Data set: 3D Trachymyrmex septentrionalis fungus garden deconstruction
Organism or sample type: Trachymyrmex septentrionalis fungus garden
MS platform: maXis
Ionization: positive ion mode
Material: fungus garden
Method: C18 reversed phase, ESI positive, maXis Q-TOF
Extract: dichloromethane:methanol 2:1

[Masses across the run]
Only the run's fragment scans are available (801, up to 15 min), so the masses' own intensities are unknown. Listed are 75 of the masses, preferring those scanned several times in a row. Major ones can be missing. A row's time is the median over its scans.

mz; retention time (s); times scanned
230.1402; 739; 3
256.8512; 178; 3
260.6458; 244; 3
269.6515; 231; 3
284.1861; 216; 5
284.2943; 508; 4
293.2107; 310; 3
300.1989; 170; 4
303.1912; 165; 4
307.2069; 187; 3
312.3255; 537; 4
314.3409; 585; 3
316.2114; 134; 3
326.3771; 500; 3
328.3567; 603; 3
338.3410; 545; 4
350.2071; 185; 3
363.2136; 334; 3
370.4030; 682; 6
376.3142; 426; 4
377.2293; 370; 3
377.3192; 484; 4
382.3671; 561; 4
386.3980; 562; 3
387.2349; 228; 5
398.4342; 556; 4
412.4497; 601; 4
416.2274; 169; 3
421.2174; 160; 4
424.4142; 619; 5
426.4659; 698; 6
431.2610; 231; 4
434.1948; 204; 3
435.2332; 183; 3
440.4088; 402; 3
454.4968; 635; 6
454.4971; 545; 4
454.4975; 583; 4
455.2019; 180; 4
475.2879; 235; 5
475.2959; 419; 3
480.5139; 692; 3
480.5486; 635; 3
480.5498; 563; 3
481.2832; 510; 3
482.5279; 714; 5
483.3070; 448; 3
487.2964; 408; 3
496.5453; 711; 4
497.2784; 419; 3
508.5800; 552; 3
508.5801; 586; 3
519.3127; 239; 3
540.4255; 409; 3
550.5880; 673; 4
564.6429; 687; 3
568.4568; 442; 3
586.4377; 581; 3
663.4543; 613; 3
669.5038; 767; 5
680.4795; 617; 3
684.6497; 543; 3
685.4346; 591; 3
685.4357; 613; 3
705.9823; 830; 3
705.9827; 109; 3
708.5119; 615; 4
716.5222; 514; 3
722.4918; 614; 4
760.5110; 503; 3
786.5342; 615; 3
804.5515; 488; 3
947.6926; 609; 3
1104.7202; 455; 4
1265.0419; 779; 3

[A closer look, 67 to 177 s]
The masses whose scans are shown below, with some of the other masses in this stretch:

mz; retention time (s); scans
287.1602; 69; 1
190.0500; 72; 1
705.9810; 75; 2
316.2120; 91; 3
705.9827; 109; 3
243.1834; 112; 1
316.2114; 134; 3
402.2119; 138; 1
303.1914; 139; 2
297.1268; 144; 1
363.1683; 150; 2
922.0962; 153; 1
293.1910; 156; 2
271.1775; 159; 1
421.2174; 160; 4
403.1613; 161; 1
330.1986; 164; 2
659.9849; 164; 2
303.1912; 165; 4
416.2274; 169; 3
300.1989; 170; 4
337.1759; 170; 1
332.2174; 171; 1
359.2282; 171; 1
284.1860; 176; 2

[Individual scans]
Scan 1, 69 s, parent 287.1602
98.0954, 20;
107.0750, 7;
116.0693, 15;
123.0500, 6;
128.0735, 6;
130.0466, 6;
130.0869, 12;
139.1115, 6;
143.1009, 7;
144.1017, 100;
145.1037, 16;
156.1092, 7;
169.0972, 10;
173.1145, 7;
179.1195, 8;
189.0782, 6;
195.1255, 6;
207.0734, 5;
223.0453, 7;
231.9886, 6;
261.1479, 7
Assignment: C13H23N2O5+; most likely C13H22N2O5 as [M+H]+. No structure assigned.
Peak assignments: m/z 179.1195 C10H15N2O+ | m/z 169.0972 C8H13N2O2+ | m/z 144.1017 C7H14NO2+ | m/z 139.1115 C9H15O+ | m/z 130.0869 C6H12NO2+

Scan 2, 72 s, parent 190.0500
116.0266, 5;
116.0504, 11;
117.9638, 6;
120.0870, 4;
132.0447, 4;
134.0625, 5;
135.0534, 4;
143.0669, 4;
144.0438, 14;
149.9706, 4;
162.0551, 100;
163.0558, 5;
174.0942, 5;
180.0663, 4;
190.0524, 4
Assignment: Tentatively Kynurenic acid, O=C(O)c1cc(=O)c2ccccc2[nH]1 (C10H7NO3, [M+H]+). This scan alone may not settle the call.
Peak assignments: m/z 190.0524 precursor | m/z 162.0551 C9H8NO2+ | m/z 116.0504 C8H6N+
Ranked candidates for C10H7NO3 [M+H]+: Kynurenic acid, O=C(O)c1cc(=O)c2ccccc2[nH]1, p=60% | 8-hydroxy-2-quinolinecarboxylic acid, O=C(O)c1ccc2cccc(O)c2n1, p=4% | none of these, p=36%

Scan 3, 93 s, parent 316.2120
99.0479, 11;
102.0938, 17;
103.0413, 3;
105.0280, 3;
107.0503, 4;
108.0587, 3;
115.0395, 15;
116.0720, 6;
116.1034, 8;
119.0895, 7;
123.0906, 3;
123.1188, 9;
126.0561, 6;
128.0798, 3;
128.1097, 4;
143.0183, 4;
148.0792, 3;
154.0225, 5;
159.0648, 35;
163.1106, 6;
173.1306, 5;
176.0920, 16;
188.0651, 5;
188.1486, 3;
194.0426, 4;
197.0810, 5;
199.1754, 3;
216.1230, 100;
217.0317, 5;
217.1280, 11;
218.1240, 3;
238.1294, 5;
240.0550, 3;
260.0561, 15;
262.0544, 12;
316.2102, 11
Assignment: Ion formula probably C16H30NO5+. This scan alone may not settle the call.
Peak assignments: m/z 316.2102 precursor | m/z 216.1230 C10H18NO4+ | m/z 176.0920 C7H14NO4+ | m/z 159.0648 C7H11O4+ | m/z 126.0561 C6H8NO2+ | m/z 116.0720 C5H10NO2+ | m/z 115.0395 C5H7O3+
Ranked candidates for C16H29NO5 [M+H]+: COC(=O)CCC(=O)OCCN1C(C)(C)CC(O)CC1(C)C, p=13% | C=C(CC(=O)OC)OOCCN1C(C)(C)CC(O)CC1(C)C, p=7% | COC(=O)CCC(=O)OCCN1C(C)(C)CCC(O)C1(C)C, p=3% | none of these, p=77%

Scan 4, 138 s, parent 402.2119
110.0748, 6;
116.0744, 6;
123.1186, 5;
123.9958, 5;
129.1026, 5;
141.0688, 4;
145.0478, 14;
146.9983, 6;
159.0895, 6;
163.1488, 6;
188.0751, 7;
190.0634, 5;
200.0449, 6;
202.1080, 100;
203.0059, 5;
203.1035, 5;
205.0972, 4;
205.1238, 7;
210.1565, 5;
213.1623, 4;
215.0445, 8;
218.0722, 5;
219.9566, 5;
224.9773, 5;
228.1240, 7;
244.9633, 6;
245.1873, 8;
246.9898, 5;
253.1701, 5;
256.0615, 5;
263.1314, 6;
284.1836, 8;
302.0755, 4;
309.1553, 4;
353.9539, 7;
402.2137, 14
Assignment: C20H28N5O4+; most likely C20H27N5O4 as [M+H]+. No structure assigned. This scan alone may not settle the call.
Peak assignments: m/z 402.2137 precursor | m/z 309.1553 C14H21N4O4+ | m/z 256.0615 C14H10NO4+ | m/z 253.1701 C17H21N2+ | m/z 218.0722 C14H8N3+ | m/z 210.1565 C6H20N5O3+ | m/z 205.1238 C13H17O2+ | m/z 205.0972 C11H13N2O2+ | m/z 203.1035 C8H15N2O4+ | m/z 202.1080 C9H16NO4+ | m/z 200.0449 C10H6N3O2+ | m/z 163.1488 C12H19+ | m/z 129.1026 C6H13N2O+

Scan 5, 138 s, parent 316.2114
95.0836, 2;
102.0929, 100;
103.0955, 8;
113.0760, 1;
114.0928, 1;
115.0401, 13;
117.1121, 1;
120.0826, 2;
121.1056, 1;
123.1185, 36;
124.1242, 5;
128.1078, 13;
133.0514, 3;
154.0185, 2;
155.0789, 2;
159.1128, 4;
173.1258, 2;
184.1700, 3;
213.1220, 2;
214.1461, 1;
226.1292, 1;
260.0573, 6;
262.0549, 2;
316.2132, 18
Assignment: Ion formula C16H30NO5+; adduct and structure open. This scan alone may not settle the call. Some main peaks are unassigned, so the spectrum may be mixed.

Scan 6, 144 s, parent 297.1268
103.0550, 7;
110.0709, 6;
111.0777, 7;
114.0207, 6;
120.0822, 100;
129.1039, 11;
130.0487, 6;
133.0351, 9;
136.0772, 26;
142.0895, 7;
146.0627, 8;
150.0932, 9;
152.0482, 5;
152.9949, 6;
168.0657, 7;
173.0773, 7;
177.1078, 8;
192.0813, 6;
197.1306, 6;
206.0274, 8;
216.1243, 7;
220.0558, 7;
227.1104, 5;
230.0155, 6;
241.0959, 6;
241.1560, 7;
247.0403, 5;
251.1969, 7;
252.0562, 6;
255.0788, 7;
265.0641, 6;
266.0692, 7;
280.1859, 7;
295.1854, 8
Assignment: By mass alone: 136.0772 C8H10NO+, 120.0822 C8H10N+, 103.0550 C8H7+. Commonly read as 136.0772 (tyrosine immonium), 120.0822 (phenylalanine immonium), though other structures fit. No confident formula. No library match.

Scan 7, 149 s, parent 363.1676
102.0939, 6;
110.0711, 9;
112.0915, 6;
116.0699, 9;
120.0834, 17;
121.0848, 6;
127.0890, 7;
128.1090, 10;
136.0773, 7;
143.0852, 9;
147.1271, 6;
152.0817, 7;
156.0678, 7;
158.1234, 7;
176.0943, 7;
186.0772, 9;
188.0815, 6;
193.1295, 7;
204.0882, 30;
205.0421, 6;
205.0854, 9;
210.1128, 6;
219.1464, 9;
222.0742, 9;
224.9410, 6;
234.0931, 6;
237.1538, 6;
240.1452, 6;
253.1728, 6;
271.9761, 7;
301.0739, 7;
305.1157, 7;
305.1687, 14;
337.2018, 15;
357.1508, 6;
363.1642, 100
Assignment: By mass alone: 152.0817 C7H10N3O+, 136.0773 C8H10NO+, 116.0699 C5H10NO2+, 110.0711 C5H8N3+. Commonly read as 136.0773 (tyrosine immonium), 110.0711 (histidine immonium), though other structures fit. No confident formula. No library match.

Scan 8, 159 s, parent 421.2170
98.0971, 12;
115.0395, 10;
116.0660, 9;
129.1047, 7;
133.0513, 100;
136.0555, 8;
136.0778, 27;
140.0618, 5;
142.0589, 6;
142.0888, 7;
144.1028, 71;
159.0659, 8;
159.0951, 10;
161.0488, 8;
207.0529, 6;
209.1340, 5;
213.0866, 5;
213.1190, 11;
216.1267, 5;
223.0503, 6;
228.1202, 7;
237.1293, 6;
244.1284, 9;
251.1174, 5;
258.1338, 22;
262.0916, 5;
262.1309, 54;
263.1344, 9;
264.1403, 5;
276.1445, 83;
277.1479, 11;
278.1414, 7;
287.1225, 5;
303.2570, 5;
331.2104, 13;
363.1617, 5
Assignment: By mass alone: 144.1028 C7H14NO2+, 115.0395 C5H7O3+, 98.0971 C6H12N+. No confident formula. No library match.

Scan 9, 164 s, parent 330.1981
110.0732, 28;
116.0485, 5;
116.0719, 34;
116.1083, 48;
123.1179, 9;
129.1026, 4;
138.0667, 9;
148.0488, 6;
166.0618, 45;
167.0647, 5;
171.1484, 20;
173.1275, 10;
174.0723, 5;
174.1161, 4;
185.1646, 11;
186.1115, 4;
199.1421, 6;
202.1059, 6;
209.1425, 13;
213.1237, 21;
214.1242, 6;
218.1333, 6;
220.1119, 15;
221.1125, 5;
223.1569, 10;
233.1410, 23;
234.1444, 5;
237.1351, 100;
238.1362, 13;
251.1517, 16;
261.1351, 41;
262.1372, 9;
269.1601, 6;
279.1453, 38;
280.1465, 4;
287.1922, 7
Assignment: By mass alone: 123.1179 C9H15+, 116.1083 C6H14NO+, 116.0719 C5H10NO2+. No confident formula. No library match.

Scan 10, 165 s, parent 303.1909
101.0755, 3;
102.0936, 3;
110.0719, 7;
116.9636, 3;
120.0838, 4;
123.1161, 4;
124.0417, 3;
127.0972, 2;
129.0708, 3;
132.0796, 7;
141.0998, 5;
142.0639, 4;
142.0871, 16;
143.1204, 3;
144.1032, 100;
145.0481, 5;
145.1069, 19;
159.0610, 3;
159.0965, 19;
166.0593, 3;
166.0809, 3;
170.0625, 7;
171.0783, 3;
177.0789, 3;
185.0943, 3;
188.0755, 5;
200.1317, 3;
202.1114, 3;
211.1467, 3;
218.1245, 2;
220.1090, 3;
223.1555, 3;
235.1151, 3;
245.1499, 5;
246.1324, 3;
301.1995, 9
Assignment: C14H27N2O5+; most likely C14H26N2O5 as [M+H]+. No structure assigned. This scan alone may not settle the call.
Peak assignments: m/z 245.1499 C11H21N2O4+ | m/z 144.1032 C7H14NO2+ | m/z 142.0871 C7H12NO2+

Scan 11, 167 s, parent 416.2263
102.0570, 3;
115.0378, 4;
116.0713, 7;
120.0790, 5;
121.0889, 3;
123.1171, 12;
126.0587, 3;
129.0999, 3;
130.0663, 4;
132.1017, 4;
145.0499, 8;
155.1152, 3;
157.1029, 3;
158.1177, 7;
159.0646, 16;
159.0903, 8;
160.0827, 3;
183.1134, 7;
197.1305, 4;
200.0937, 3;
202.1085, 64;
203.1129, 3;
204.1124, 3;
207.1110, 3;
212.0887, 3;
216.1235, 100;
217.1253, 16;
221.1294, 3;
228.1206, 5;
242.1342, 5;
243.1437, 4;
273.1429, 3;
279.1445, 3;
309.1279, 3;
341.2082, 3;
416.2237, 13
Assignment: C20H34NO8+; most likely C20H33NO8 as [M+H]+. No structure assigned. This scan alone may not settle the call.
Peak assignments: m/z 216.1235 C10H18NO4+ | m/z 202.1085 C9H16NO4+ | m/z 158.1177 C8H16NO2+ | m/z 145.0499 C6H9O4+ | m/z 123.1171 C9H15+ | m/z 116.0713 C5H10NO2+
Ranked candidates for C20H33NO8 [M+H]+: COC(=O)CCC(=O)OCCN1C(C)(C)CC(OC(=O)CCC(=O)O)CC1(C)C (in silico), p=16% | none of these, p=84%

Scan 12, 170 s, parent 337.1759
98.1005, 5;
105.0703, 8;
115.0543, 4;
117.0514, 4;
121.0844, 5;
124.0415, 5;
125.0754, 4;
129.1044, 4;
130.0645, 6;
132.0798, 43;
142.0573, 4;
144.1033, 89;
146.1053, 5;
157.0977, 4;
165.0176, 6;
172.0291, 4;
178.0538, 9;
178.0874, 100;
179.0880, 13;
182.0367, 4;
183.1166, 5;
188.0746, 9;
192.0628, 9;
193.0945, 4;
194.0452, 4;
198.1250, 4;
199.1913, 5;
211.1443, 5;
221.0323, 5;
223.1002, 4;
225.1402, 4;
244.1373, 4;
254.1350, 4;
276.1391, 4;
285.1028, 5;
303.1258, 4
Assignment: C17H25N2O5+; most likely C17H24N2O5 as [M+H]+. No structure assigned.
Peak assignments: m/z 225.1402 C15H17N2+ | m/z 211.1443 C11H19N2O2+ | m/z 194.0452 C9H8NO4+ | m/z 183.1166 C14H15+ | m/z 178.0874 C10H12NO2+ | m/z 157.0977 C7H13N2O2+ | m/z 144.1033 C7H14NO2+ | m/z 130.0645 C9H8N+ | m/z 115.0543 C9H7+ | m/z 105.0703 C8H9+
Ranked candidates for C17H24N2O5 [M+H]+: CC(C)CC(NC(=O)C(Cc1ccccc1)NCC(=O)O)C(=O)O, p=33% | none of these, p=67%

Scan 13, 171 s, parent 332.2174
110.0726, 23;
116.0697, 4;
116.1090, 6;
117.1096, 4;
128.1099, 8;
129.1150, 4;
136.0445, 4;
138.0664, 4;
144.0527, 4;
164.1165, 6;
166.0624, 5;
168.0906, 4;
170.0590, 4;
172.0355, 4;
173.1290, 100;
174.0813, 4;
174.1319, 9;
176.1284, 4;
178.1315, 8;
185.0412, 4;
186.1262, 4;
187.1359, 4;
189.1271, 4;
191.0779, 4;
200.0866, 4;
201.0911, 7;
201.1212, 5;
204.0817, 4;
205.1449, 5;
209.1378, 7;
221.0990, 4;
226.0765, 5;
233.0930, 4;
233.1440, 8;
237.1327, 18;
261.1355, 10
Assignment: Ion formula probably C15H30N3O5+.
Peak assignments: m/z 205.1449 C10H21O4+ | m/z 189.1271 C13H17O+ | m/z 173.1290 C8H17N2O2+ | m/z 166.0624 C7H8N3O2+ | m/z 110.0726 C5H8N3+
Ranked candidates for C15H29N3O5 [M+H]+: Ser-Leu-Leu, CC(C)CC(NC(=O)C(CC(C)C)NC(=O)C(N)CO)C(=O)O, p=14% | Thr-Val-Leu, CC(C)CC(NC(=O)C(NC(=O)C(N)C(C)O)C(C)C)C(=O)O, p=10% | Ser-Ile-Ile, CCC(C)C(NC(=O)C(NC(=O)C(N)CO)C(C)CC)C(=O)O, p=8% | Ser-Ile-Leu, CCC(C)C(NC(=O)C(N)CO)C(=O)NC(CC(C)C)C(=O)O, p=4% | Thr-Val-Ile, CCC(C)C(NC(=O)C(NC(=O)C(N)C(C)O)C(C)C)C(=O)O, p=4% | none of these, p=60%

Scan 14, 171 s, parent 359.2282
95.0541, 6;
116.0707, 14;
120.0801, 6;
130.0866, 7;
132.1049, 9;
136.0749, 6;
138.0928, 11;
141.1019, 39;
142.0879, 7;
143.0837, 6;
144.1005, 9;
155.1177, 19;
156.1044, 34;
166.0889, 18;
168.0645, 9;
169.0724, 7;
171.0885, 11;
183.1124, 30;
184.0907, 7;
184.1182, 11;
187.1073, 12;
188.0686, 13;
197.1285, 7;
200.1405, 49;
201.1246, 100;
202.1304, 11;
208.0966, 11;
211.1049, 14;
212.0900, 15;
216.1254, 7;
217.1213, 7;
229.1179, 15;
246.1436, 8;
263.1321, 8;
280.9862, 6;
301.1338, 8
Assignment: C16H31N4O5+; most likely C16H30N4O5 as [M+H]+. No structure assigned.
Peak assignments: m/z 229.1179 C10H17N2O4+ | m/z 212.0900 C8H12N4O3+• | m/z 211.1049 C5H15N4O5+ | m/z 201.1246 C9H17N2O3+ | m/z 200.1405 C9H18N3O2+ | m/z 197.1285 C10H17N2O2+ | m/z 187.1073 C8H15N2O3+ | m/z 183.1124 C9H15N2O2+ | m/z 171.0885 C6H11N4O2+ | m/z 169.0724 C6H9N4O2+ | m/z 155.1177 C8H15N2O+ | m/z 141.1019 C7H13N2O+ | m/z 138.0928 C8H12NO+ | m/z 130.0866 C6H12NO2+ | m/z 120.0801 C8H10N+ | m/z 116.0707 C5H10NO2+

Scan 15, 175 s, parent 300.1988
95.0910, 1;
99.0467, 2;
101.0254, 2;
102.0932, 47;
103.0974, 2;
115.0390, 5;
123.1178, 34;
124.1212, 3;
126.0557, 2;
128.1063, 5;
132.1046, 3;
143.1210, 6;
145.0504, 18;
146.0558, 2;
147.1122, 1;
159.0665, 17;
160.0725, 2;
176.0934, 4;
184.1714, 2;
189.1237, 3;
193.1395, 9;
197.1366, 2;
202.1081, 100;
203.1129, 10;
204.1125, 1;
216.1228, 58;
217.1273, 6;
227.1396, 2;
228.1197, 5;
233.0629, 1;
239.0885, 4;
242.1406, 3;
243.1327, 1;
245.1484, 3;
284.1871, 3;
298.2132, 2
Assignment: Probably not a sample metabolite as such: magnesium adduct ion, MgC12H31NO4Na+.

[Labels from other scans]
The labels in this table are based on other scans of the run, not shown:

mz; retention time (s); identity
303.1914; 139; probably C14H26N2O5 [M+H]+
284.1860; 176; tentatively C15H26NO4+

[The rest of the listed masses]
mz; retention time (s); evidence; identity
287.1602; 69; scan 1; probably C13H22N2O5 [M+H]+
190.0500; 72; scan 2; tentatively Kynurenic acid, C10H7NO3 [M+H]+
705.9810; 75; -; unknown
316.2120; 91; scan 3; tentatively C16H30NO5+
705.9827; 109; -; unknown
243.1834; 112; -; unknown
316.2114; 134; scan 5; probably C16H30NO5+ (the spectrum may be mixed)
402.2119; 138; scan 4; probably C20H27N5O4 [M+H]+
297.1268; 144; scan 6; unknown
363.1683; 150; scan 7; unknown
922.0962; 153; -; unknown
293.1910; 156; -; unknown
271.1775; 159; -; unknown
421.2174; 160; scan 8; unknown
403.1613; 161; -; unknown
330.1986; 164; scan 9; unknown
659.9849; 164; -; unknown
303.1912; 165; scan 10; probably C14H26N2O5 [M+H]+
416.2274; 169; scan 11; probably C20H33NO8 [M+H]+
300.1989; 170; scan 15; probably a magnesium adduct ion
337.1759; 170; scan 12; probably C17H24N2O5 [M+H]+
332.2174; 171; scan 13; tentatively C15H30N3O5+
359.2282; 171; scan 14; probably C16H30N4O5 [M+H]+